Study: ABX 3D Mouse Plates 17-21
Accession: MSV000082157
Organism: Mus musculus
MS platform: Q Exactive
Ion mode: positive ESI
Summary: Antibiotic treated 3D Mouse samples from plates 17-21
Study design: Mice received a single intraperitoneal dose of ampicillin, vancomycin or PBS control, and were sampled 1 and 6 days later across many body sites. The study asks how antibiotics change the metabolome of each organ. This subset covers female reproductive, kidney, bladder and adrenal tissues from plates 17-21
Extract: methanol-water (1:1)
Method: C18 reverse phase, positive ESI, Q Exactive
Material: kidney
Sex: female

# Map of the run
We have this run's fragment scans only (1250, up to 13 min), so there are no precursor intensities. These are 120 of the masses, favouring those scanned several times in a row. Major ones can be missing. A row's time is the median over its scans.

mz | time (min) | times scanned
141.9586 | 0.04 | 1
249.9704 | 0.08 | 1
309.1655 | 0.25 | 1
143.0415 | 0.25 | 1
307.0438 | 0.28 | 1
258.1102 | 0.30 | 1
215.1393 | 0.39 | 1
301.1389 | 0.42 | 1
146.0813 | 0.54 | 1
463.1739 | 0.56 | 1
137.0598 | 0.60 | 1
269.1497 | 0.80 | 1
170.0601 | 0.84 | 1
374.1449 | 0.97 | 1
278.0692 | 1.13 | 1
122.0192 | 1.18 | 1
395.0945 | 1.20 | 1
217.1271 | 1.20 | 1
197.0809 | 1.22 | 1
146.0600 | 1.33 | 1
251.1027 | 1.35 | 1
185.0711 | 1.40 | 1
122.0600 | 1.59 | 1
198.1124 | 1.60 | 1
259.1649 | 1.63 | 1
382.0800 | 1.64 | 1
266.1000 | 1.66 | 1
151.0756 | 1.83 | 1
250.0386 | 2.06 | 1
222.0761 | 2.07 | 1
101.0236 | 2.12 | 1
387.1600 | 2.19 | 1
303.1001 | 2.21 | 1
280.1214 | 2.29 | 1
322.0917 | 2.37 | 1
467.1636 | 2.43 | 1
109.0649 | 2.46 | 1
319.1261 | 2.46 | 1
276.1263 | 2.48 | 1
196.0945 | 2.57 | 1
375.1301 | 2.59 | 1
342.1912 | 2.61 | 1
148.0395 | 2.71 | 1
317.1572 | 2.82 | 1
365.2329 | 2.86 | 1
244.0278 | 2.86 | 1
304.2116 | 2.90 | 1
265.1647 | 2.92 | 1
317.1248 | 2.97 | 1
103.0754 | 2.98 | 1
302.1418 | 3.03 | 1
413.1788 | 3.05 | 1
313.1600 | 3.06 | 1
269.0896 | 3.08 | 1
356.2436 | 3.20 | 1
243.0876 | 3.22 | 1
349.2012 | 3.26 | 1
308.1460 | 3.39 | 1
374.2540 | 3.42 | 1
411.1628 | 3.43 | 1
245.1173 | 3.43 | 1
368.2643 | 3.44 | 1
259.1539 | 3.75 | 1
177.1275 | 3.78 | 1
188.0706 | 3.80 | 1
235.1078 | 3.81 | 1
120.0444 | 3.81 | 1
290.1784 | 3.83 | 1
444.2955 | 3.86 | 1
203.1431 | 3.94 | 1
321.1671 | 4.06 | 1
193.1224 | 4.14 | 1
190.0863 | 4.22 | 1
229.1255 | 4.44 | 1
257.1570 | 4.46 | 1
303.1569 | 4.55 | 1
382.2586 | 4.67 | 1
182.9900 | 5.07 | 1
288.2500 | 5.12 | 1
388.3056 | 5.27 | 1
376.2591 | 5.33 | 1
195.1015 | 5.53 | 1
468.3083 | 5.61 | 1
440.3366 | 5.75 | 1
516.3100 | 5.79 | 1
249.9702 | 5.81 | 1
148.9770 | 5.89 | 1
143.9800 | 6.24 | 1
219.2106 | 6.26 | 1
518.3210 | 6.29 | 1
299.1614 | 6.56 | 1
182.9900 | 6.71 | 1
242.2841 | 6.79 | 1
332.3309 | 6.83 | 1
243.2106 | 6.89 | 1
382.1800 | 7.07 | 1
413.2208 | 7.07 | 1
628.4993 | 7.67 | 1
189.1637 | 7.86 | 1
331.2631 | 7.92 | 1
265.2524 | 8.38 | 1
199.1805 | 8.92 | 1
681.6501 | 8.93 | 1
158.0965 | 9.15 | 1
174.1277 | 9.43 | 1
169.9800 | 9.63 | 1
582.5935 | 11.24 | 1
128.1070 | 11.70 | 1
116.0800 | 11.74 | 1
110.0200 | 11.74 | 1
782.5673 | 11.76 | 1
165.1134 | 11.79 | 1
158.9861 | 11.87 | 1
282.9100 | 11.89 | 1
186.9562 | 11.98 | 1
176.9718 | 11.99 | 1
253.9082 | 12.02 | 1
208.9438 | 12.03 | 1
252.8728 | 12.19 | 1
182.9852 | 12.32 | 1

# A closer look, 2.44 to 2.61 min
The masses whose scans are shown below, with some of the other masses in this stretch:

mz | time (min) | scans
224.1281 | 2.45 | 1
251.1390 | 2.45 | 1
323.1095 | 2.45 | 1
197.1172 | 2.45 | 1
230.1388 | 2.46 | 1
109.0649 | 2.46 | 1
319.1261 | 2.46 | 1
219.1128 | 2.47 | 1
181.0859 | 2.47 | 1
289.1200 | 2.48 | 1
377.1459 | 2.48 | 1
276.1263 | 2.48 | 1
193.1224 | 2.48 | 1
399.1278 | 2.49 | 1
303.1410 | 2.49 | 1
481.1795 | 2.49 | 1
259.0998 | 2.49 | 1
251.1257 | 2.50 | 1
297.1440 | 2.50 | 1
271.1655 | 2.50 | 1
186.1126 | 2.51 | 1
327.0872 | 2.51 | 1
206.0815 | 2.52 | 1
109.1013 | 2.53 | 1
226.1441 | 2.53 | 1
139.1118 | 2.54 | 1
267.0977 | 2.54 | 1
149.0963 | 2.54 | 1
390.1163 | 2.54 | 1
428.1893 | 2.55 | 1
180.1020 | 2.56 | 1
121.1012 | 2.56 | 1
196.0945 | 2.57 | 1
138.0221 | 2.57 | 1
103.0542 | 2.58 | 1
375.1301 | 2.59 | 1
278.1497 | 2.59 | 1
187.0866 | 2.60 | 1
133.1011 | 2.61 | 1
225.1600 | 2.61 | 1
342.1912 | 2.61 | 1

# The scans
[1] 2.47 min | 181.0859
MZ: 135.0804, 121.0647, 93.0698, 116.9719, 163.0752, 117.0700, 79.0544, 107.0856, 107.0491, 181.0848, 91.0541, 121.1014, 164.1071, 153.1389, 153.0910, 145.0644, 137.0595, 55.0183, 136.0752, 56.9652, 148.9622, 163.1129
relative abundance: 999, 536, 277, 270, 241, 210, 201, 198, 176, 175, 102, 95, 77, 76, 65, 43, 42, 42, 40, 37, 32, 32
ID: Best ion formula, uncertain: C10H13O3+. Another ion of the same compound would help confirm this. Estimated probability 0.88.
Fragment ions:
- 55.0183 C3H3O+
- 79.0544 C6H7+
- 91.0541 C7H7+ (loss of C3H6O3)
- 93.0698 C7H9+ (loss of C3H4O3)
- 107.0491 C7H7O+ (loss of C3H6O2)
- 107.0856 C8H11+ (loss of C2H2O3)
- 117.0700 C9H9+ (loss of CH2O2 + H2O)
- 121.0647 C8H9O+ (loss of C2H4O2)
- 135.0804 C9H11O+ (loss of CH2O2)
- 137.0595 C8H9O2+ (loss of C2H4O)
- 145.0644 C10H9O+ (loss of 2 H2O)
- 153.0910 C9H13O2+ (loss of CO)
- 163.0752 C10H11O2+ (loss of H2O)
- 181.0848 C10H13O3+ (precursor)

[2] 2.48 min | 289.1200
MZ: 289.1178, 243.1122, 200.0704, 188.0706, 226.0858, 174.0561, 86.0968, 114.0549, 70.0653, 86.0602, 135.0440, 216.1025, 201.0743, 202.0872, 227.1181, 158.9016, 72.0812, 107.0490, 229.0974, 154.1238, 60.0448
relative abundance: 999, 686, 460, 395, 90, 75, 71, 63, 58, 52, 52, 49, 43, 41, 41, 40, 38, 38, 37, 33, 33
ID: Low-mass fragments fit 114.0549 C5H8NO2+, 107.0490 C7H7O+, 86.0968 C5H12N+, 86.0602 C4H8NO+, 72.0812 C4H10N+, 70.0653 C4H8N+.

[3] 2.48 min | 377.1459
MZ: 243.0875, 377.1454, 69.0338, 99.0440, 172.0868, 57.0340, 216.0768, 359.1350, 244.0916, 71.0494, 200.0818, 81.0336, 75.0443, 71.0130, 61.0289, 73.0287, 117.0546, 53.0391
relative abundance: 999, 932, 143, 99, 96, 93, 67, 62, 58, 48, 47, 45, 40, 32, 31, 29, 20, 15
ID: [M+H]+, C17H20N4O6, Cc1cc2nc3c(O)nc(=O)nc-3n(CC(O)C(O)C(O)CO)c2cc1C, Riboflavin [level 2]. Compound class: Organoheterocyclic compounds / Pteridines and derivatives.
Fragment ions:
- 53.0391 C4H5+
- 57.0340 C3H5O+
- 61.0289 C2H5O2+
- 69.0338 C4H5O+
- 71.0130 C3H3O2+
- 71.0494 C4H7O+
- 73.0287 C3H5O2+
- 75.0443 C3H7O2+
- 81.0336 C5H5O+
- 99.0440 C5H7O2+
- 117.0546 C5H9O3+
- 172.0868 C10H10N3+
- 200.0818 C11H10N3O+
- 216.0768 C11H10N3O2+
- 243.0875 C12H11N4O2+
- 359.1350 C17H19N4O5+ (loss of H2O)
- 377.1454 C17H21N4O6+ (precursor)

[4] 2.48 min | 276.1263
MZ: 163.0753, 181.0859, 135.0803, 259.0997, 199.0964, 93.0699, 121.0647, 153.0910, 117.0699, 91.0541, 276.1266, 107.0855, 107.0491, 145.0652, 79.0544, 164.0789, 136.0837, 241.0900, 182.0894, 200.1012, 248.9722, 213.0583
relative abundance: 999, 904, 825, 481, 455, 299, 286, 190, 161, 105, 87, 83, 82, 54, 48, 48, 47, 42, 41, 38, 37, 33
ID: Likely formula C12H18O4S ([M+NH4]+, ion C12H22NO4S+). Estimated probability 0.93.
Fragment ions:
- 79.0544 C6H7+
- 91.0541 C7H7+
- 93.0699 C7H9+
- 107.0491 C7H7O+
- 107.0855 C8H11+
- 117.0699 C9H9+
- 121.0647 C8H9O+
- 135.0803 C9H11O+
- 145.0652 C10H9O+
- 153.0910 C9H13O2+
- 163.0753 C10H11O2+
- 181.0859 C10H13O3+
- 199.0964 C10H15O4+ (loss of C2H7NS)
- 241.0900 C12H17O3S+ (loss of H2O + NH3)
- 259.0997 C12H19O4S+ (loss of NH3)
- 276.1266 C12H22NO4S+ (precursor)

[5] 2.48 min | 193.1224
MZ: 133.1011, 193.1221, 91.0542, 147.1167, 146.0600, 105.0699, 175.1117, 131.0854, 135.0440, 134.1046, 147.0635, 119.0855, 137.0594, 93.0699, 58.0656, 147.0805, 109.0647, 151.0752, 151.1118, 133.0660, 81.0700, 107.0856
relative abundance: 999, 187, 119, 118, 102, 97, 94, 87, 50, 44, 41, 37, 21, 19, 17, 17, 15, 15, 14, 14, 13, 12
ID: The ion is C12H17O2+. Estimated probability 1.00.
Fragment ions:
- 91.0542 C7H7+
- 105.0699 C8H9+ (loss of C4H8O2)
- 131.0854 C10H11+ (loss of C2H6O2)
- 133.1011 C10H13+ (loss of C2H4O2)
- 135.0440 C8H7O2+ (loss of C4H10)
- 147.1167 C11H15+ (loss of CH2O2)
- 175.1117 C12H15O+ (loss of H2O)
- 193.1221 C12H17O2+ (precursor)
Structure candidates for C12H16O2 [M+H]+, most likely first:
- 0.22 CC(=O)OC1CC2CC1C1CC=CC21
- 0.06 C=C(C)C1C=CC2(C)OC(=O)CC2C1
- 0.72 something else

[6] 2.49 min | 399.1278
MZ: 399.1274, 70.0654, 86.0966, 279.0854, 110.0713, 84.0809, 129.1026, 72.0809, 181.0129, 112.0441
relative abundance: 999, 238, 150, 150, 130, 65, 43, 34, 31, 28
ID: Elutes with scan 3, and the two masses fit one molecule, C17H20N4O6, as [M+H]+ there and [M+Na]+ here. Tentatively Riboflavin, Cc1cc2nc3c(=O)[nH]c(=O)nc-3n(CC(O)C(O)C(O)CO)c2cc1C (C17H20N4O6, [M+Na]+). Estimated probability 0.70.
Fragment ions:
- 70.0654 C4H8N+
- 72.0809 C4H10N+
- 84.0809 C5H10N+
- 86.0966 C5H12N+
- 110.0713 C5H8N3+
- 129.1026 C6H13N2O+
- 399.1274 C17H20N4NaO6+ (precursor)
Structure candidates for C17H20N4O6 [M+Na]+, most likely first:
- 0.70 Riboflavin, Cc1cc2nc3c(=O)[nH]c(=O)nc-3n(CC(O)C(O)C(O)CO)c2cc1C
- 0.30 something else

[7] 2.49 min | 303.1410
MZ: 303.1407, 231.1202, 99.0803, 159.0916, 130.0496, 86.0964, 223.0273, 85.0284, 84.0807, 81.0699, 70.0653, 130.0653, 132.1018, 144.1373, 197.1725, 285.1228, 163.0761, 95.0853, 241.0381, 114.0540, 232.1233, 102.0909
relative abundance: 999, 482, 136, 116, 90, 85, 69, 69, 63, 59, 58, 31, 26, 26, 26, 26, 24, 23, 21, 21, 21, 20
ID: Formula candidates: C10H19N6O5+ 0.17. Low-mass fragments fit 159.0916 C10H11N2+, 132.1018 C6H14NO2+, 130.0653 C9H8N+, 130.0496 C5H8NO3+, 99.0803 C6H11O+, 86.0964 C5H12N+, 85.0284 C4H5O2+, 84.0807 C5H10N+, 81.0699 C6H9+, 70.0653 C4H8N+. Commonly read as 159.0916 (tryptophan immonium), 86.0964 (leucine or isoleucine immonium), though other structures fit.

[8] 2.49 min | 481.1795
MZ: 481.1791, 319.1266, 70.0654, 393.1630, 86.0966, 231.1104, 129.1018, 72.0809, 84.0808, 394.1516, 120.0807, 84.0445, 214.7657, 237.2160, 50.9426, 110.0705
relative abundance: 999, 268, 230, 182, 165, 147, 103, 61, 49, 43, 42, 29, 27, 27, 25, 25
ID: Best ion formula, uncertain: C20H30N2NaO10+. Estimated probability 0.63.
Fragment ions:
- 70.0654 C4H8N+
- 72.0809 C4H10N+
- 84.0445 C4H6NO+
- 84.0808 C5H10N+
- 86.0966 C5H12N+
- 120.0807 C8H10N+
- 129.1018 C6H13N2O+
- 231.1104 C11H16N2NaO2+
- 319.1266 C14H20N2NaO5+
- 393.1630 C17H26N2NaO7+ (loss of C3H4O3)
- 394.1516 C19H24NO8+
- 481.1791 C20H30N2NaO10+ (precursor)

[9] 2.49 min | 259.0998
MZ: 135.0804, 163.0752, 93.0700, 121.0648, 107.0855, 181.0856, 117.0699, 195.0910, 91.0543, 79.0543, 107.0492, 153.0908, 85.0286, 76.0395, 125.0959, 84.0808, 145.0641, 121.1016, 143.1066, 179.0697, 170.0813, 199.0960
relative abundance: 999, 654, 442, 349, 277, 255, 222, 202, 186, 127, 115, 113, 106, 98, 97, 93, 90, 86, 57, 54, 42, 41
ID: Elutes with scan 4, and the two masses fit one molecule, C12H18O4S, as [M+NH4]+ there and [M+H]+ here. So this ion is probably C12H19O4S+.
Fragment ions:
- 79.0543 C6H7+
- 85.0286 C4H5O2+
- 91.0543 C7H7+
- 93.0700 C7H9+
- 107.0492 C7H7O+
- 107.0855 C8H11+
- 117.0699 C9H9+
- 121.0648 C8H9O+
- 121.1016 C9H13+
- 125.0959 C8H13O+
- 135.0804 C9H11O+
- 143.1066 C8H15O2+
- 145.0641 C10H9O+
- 153.0908 C9H13O2+
- 163.0752 C10H11O2+
- 179.0697 C10H11O3+
- 181.0856 C10H13O3+ (loss of C2H6OS)
- 199.0960 C10H15O4+ (loss of C2H4S)

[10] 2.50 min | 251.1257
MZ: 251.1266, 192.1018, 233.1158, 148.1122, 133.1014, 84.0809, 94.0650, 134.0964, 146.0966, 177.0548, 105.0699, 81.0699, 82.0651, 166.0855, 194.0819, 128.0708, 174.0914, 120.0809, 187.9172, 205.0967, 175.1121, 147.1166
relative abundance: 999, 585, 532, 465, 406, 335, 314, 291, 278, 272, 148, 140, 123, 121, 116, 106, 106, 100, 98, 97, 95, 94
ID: Precursor loses H2O to 233.1158. Low-mass fragments fit 148.1122 C10H14N+, 147.1166 C11H15+, 146.0966 C10H12N+, 134.0964 C9H12N+, 128.0708 C6H10NO2+, 120.0809 C8H10N+, 94.0650 C6H8N+, 84.0809 C5H10N+, 82.0651 C5H8N+, 81.0699 C6H9+. Commonly read as 120.0809 (phenylalanine immonium), 84.0809 (lysine or pipecolate immonium), though other structures fit.

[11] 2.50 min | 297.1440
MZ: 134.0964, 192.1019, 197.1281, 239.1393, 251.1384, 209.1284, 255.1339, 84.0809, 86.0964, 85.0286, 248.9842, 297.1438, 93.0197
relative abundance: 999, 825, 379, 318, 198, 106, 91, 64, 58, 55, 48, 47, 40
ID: Likely formula C14H20N2O5 ([M+H]+, ion C14H21N2O5+). Estimated probability 0.97. Likely class: Carboxylic acids and derivatives.
Fragment ions:
- 84.0809 C5H10N+
- 85.0286 C4H5O2+
- 86.0964 C5H12N+
- 134.0964 C9H12N+
- 192.1019 C11H14NO2+
- 197.1281 C10H17N2O2+
- 209.1284 C11H17N2O2+ (loss of C3H4O3)
- 239.1393 C12H19N2O3+ (loss of C2H2O2)
- 251.1384 C13H19N2O3+ (loss of CH2O2)
- 255.1339 C12H19N2O4+ (loss of C2H2O)
- 297.1438 C14H21N2O5+ (precursor)
Structure candidates for C14H20N2O5 [M+H]+, most likely first:
- 0.11 CC(=O)NC(CCCCn1cccc1C(=O)CO)C(=O)O (in silico)
- 0.03 CC(=O)NC(CCCCn1c(C=O)ccc1CO)C(=O)O (in silico)
- 0.86 something else

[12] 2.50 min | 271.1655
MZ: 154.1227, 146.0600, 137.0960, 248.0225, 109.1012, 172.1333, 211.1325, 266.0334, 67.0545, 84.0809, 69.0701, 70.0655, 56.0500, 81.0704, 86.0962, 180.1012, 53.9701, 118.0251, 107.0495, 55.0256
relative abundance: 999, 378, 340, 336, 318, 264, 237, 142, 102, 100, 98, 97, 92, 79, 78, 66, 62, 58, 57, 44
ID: Best ion formula, uncertain: C13H23N2O4+. Another ion of the same compound would help confirm this. Estimated probability 0.82.
Fragment ions:
- 56.0500 C3H6N+
- 67.0545 C5H7+
- 69.0701 C5H9+
- 70.0655 C4H8N+
- 81.0704 C6H9+
- 84.0809 C5H10N+
- 86.0962 C5H12N+
- 107.0495 C7H7O+
- 109.1012 C8H13+
- 137.0960 C9H13O+
- 146.0600 C9H8NO+
- 154.1227 C9H16NO+
- 172.1333 C9H18NO2+ (loss of C4H5NO2)
- 180.1012 C10H14NO2+ (loss of C3H9NO2)
- 211.1325 C12H19O3+ (loss of CH4N2O)

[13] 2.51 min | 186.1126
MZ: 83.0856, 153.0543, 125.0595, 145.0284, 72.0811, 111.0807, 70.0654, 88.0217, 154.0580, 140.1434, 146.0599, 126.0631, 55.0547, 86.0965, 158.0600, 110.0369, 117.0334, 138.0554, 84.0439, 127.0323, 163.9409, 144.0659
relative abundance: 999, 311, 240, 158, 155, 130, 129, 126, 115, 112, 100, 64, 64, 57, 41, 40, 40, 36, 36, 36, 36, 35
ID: Likely formula C9H15NO3 ([M+H]+, ion C9H16NO3+). Estimated probability 0.76. Likely class: Carboxylic acids and derivatives.
Fragment ions:
- 55.0547 C4H7+
- 70.0654 C4H8N+
- 72.0811 C4H10N+
- 83.0856 C6H11+
- 86.0965 C5H12N+
- 111.0807 C7H11O+ (loss of C2H5NO2)
- 125.0595 C7H9O2+ (loss of C2H7NO)

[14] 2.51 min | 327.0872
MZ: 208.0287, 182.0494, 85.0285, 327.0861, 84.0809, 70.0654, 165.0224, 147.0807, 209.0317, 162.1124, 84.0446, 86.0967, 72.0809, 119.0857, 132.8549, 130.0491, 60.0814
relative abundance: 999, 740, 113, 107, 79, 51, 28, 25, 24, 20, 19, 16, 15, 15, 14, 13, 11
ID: Tentatively CSc1nc(NC(=O)NC(C(=O)O)C(C)O)c2[nH]cnc2n1 (C11H14N6O4S, [M+H]+). Estimated probability 0.56.
Fragment ions:
- 70.0654 C4H8N+
- 84.0809 C5H10N+
- 85.0285 C4H5O2+
- 182.0494 C6H8N5S+
- 208.0287 C7H6N5OS+
- 327.0861 C11H15N6O4S+ (precursor)
Structure candidates for C11H14N6O4S [M+H]+, most likely first:
- 0.56 CSc1nc(NC(=O)NC(C(=O)O)C(C)O)c2[nH]cnc2n1
- 0.44 something else

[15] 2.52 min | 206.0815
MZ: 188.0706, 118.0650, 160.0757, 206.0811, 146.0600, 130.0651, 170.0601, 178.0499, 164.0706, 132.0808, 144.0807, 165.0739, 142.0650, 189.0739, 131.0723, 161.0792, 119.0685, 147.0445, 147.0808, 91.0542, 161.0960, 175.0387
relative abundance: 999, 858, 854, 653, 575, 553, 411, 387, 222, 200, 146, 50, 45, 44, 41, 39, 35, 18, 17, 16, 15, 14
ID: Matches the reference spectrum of Indolelactic acid. Formula C11H11NO3, ion [M+H]+, structure O=C(O)C(O)Cc1c[nH]c2ccccc12. Belongs to Indoles and derivatives.
Fragment ions:
- 118.0650 C8H8N+ (loss of C3H4O3)
- 130.0651 C9H8N+ indolylmethyl (quinolinium)
- 132.0808 C9H10N+ (loss of C2H2O3)
- 142.0650 C10H8N+ (loss of CH2O2 + H2O)
- 144.0807 C10H10N+ (loss of CH2O3)
- 146.0600 C9H8NO+ (loss of C2H4O2)
- 160.0757 C10H10NO+ (loss of CH2O2)
- 170.0601 C11H8NO+ (loss of 2 H2O)
- 188.0706 C11H10NO2+ (loss of H2O)
- 206.0811 C11H12NO3+ (precursor)

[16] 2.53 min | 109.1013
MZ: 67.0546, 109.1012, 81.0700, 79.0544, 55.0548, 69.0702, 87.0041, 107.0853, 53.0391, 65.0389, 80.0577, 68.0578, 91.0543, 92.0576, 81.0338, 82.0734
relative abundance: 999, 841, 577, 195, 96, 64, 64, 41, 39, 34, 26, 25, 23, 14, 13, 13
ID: The ion is C8H13+. Estimated probability 1.00.
Fragment ions:
- 55.0548 C4H7+ (loss of C4H6)
- 67.0546 C5H7+ (loss of C3H6)
- 69.0702 C5H9+ (loss of C3H4)
- 79.0544 C6H7+ (loss of C2H6)
- 81.0700 C6H9+ (loss of C2H4)
- 109.1012 C8H13+ (precursor)

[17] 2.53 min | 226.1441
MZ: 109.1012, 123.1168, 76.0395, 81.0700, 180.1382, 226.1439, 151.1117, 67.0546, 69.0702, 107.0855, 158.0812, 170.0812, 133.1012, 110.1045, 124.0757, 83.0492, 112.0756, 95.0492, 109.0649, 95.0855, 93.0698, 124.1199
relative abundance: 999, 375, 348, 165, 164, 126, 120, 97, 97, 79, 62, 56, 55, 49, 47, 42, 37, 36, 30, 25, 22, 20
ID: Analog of *N=CC(=O)O with * = one 8:1 acyl chain; mass difference +28.0313, +C2H4. Likely C12H19NO3, observed as [M+H]+. The formula is firmer than the structure.
Fragment ions:
- 67.0546 C5H7+
- 76.0395 C2H6NO2+
- 81.0700 C6H9+
- 83.0492 C5H7O+
- 93.0698 C7H9+
- 95.0492 C6H7O+
- 95.0855 C7H11+
- 107.0855 C8H11+
- 109.0649 C7H9O+
- 109.1012 C8H13+
- 123.1168 C9H15+
- 133.1012 C10H13+ (loss of C2H7NO3)
- 151.1117 C10H15O+ (loss of C2H5NO2)
- 180.1382 C11H18NO+ (loss of CH2O2)
- 226.1439 C12H20NO3+ (precursor)

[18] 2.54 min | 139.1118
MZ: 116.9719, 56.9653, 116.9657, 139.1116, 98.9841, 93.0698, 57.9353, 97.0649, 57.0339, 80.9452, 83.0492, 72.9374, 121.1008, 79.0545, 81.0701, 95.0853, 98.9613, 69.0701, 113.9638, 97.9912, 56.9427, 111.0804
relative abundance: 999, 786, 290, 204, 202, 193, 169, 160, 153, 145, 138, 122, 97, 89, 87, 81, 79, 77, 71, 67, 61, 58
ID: The ion is C9H15O+. Much of the strong signal is not assigned to this ion.

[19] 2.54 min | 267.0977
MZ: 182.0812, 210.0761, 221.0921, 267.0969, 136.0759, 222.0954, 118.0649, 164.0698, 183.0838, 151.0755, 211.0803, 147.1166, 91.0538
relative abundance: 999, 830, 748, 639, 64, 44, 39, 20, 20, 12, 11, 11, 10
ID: Likely formula C12H14N2O5 ([M+H]+, ion C12H15N2O5+). Estimated probability 0.93. Likely class: Carboxylic acids and derivatives.
Fragment ions:
- 136.0759 C8H10NO+
- 182.0812 C9H12NO3+ (loss of C3H3NO2)
- 210.0761 C10H12NO4+ (loss of C2H3NO)
- 221.0921 C11H13N2O3+ (loss of CH2O2)
- 267.0969 C12H15N2O5+ (precursor)
Structure candidates for C12H14N2O5 [M+H]+, most likely first:
- 0.19 O=C(O)CCCc1ccc(C(=O)NCC(=O)O)nc1 (in silico)
- 0.81 something else

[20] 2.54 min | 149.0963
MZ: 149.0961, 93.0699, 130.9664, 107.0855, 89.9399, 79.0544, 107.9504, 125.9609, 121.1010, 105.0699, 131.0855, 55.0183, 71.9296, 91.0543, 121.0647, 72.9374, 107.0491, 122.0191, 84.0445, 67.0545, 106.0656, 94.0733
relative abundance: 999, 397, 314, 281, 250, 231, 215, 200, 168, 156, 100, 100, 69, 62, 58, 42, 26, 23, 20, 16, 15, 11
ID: The ion is C10H13O+. Estimated probability 0.96.
Fragment ions:
- 55.0183 C3H3O+ (loss of C7H10)
- 67.0545 C5H7+ (loss of C5H6O)
- 79.0544 C6H7+ (loss of C4H6O)
- 91.0543 C7H7+ (loss of C3H6O)
- 93.0699 C7H9+ (loss of C3H4O)
- 105.0699 C8H9+ (loss of C2H4O)
- 107.0491 C7H7O+ (loss of C3H6)
- 107.0855 C8H11+ (loss of C2H2O)
- 121.0647 C8H9O+ (loss of C2H4)
- 121.1010 C9H13+ (loss of CO)
- 131.0855 C10H11+ (loss of H2O)
- 149.0961 C10H13O+ (precursor)

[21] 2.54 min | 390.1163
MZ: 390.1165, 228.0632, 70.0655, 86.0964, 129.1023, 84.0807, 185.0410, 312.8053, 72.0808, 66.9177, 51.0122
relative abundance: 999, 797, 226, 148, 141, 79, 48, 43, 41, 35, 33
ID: Precursor loses C6H10O5 to 228.0632. Low-mass fragments fit 129.1023 C6H13N2O+, 86.0964 C5H12N+, 84.0807 C5H10N+, 72.0808 C4H10N+, 70.0655 C4H8N+. Commonly read as 86.0964 (leucine or isoleucine immonium), 70.0655 (proline immonium), though other structures fit.

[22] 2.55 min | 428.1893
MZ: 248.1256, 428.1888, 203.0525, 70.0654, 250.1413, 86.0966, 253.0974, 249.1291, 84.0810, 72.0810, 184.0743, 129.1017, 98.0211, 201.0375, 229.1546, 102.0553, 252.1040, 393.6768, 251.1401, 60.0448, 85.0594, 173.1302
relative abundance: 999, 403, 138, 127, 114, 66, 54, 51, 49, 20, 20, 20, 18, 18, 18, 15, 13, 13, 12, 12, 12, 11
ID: Likely formula C18H31NO9 ([M+Na]+, ion C18H31NNaO9+). Estimated probability 0.90.
Fragment ions:
- 70.0654 C4H8N+
- 84.0810 C5H10N+
- 86.0966 C5H12N+
- 203.0525 C6H12NaO6+
- 248.1256 C12H19NNaO3+
- 250.1413 C12H21NNaO3+
- 428.1888 C18H31NNaO9+ (precursor)

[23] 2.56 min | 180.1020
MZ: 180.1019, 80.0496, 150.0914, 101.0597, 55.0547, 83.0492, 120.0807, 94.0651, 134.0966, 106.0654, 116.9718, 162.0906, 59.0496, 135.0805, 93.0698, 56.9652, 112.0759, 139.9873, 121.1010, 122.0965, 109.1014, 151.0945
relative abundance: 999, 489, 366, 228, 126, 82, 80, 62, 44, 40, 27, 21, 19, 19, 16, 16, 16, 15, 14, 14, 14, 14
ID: The ion is C10H14NO2+. Estimated probability 1.00.
Fragment ions:
- 55.0547 C4H7+
- 80.0496 C5H6N+
- 83.0492 C5H7O+ (loss of C5H7NO)
- 94.0651 C6H8N+ (loss of C4H6O2)
- 101.0597 C5H9O2+ (loss of C5H5N)
- 106.0654 C7H8N+ (loss of C3H6O2)
- 120.0807 C8H10N+ (loss of C2H4O2)
- 134.0966 C9H12N+ (loss of CH2O2)
- 150.0914 C9H12NO+ (loss of CH2O)
- 162.0906 C10H12NO+ (loss of H2O)
- 180.1019 C10H14NO2+ (precursor)
Structure candidates for C10H14NO2 [M]+, most likely first:
- 0.29 carboxybutylpyridinium, O=C(O)CCCC[n+]1ccccc1
- 0.71 something else

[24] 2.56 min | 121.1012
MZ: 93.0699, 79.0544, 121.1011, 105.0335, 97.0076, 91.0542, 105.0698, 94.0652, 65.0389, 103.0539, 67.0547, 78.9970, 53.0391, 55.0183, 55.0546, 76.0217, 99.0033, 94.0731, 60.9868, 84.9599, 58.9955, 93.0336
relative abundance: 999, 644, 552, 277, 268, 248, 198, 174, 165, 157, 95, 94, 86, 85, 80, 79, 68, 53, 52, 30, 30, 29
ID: The ion is C9H13+. Estimated probability 1.00.
Fragment ions:
- 53.0391 C4H5+ (loss of C5H8)
- 55.0546 C4H7+ (loss of C5H6)
- 65.0389 C5H5+ (loss of C4H8)
- 67.0547 C5H7+ (loss of C4H6)
- 79.0544 C6H7+ (loss of C3H6)
- 91.0542 C7H7+ (loss of C2H6)
- 93.0699 C7H9+ (loss of C2H4)
- 105.0698 C8H9+ (loss of CH4)
- 121.1011 C9H13+ (precursor)
Structure candidates for C9H14O [M+H-H2O]+, most likely first:
- 0.04 cyclonona-2,6-dien-1-ol, OC1C=CCCC=CCC1
- 0.04 nona-1,5,7-trien-4-ol, C=CCC(O)C=CC=CC
- 0.04 nona-3,5,7-trien-2-ol, CC=CC=CC=CC(C)O
- 0.03 2-methylocta-3,5,7-trien-2-ol, C=CC=CC=CC(C)(C)O
- 0.85 something else

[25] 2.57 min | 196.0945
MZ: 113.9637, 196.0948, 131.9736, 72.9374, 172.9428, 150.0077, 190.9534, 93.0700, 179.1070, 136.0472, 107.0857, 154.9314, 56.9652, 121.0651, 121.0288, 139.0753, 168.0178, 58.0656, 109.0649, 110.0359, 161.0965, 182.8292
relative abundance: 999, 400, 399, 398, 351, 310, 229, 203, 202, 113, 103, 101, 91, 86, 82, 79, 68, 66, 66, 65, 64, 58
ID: Reads as inorganic or metal-containing ion. A better scan would help confirm this. Estimated probability 0.78.

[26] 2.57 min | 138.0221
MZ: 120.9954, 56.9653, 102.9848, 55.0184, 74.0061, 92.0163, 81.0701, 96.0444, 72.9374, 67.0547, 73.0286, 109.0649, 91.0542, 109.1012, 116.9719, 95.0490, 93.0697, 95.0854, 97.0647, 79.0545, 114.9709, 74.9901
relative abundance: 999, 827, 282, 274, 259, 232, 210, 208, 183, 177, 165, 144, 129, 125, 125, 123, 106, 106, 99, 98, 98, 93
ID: Likely formula C3H7NO3S ([M+H]+, ion C3H8NO3S+).

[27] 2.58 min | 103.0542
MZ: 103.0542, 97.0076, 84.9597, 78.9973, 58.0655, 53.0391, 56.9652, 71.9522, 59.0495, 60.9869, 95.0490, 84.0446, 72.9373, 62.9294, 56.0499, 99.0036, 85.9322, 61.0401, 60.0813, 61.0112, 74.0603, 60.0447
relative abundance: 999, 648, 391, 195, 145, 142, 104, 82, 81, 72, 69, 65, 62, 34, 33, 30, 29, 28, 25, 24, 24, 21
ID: The ion is C8H7+. Another ion of the same compound would help confirm this. Much of the strong signal is not assigned to this ion.

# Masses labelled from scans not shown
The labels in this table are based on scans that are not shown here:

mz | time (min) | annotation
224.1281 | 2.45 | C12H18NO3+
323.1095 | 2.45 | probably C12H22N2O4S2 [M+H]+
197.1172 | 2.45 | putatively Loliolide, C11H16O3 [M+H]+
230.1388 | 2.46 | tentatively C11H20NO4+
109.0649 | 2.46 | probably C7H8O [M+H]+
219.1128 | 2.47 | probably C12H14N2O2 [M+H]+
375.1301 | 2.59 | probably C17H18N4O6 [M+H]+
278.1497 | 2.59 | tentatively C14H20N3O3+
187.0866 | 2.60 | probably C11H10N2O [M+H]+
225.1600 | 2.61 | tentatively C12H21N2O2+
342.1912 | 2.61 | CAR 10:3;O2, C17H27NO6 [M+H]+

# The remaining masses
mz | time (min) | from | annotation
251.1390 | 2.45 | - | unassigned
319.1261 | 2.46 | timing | probably [M+Na]+ of the molecule that gives 297.1440 (C14H20N2O5)
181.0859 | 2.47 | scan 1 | tentatively C10H13O3+
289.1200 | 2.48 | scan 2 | unassigned
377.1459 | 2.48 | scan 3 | putatively Riboflavin, C17H20N4O6 [M+H]+
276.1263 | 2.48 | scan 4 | probably C12H18O4S [M+NH4]+
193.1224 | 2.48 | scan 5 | C12H17O2+
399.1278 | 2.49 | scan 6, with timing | probably [M+Na]+ of the molecule that gives 377.1459 (putatively Riboflavin)
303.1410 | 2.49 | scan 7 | unassigned
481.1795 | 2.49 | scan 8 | tentatively C20H30N2NaO10+
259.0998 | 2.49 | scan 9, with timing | probably [M+H]+ of the molecule that gives 276.1263 (C12H18O4S)
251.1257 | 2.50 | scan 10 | unassigned
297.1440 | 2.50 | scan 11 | probably C14H20N2O5 [M+H]+
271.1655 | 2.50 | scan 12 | tentatively C13H23N2O4+
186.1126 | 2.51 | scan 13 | probably C9H15NO3 [M+H]+
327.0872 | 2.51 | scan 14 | tentatively CSc1nc(NC(=O)NC(C(=O)O)C(C)O)c2[nH]cnc2n1, C11H14N6O4S [M+H]+
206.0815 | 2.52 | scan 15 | putatively Indolelactic acid, C11H11NO3 [M+H]+
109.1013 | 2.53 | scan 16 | C8H13+
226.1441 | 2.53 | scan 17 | probably C12H19NO3 [M+H]+
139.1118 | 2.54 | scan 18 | probably C9H15O+ (the spectrum may be mixed)
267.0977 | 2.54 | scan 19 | probably C12H14N2O5 [M+H]+
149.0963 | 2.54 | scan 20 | C10H13O+
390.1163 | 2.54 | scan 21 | unassigned
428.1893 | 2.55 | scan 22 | probably C18H31NO9 [M+Na]+
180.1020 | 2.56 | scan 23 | C10H14NO2+
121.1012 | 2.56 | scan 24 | C9H13+
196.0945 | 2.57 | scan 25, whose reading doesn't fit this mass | unassigned
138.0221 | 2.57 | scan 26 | probably C3H7NO3S [M+H]+
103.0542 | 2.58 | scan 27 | probably C8H7+ (the spectrum may be mixed)
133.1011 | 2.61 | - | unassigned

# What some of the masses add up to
- At 2.48 min, 2 masses probably come from one molecule, putatively Riboflavin (C17H20N4O6): 377.1459 [M+H]+ and 399.1278 [M+Na]+.
- At 2.48 min, 2 masses probably come from one molecule, C12H18O4S: 276.1263 [M+NH4]+ and 259.0998 [M+H]+.
- At 2.50 min, 2 masses probably come from one molecule, C14H20N2O5: 297.1440 [M+H]+ and 319.1261 [M+Na]+.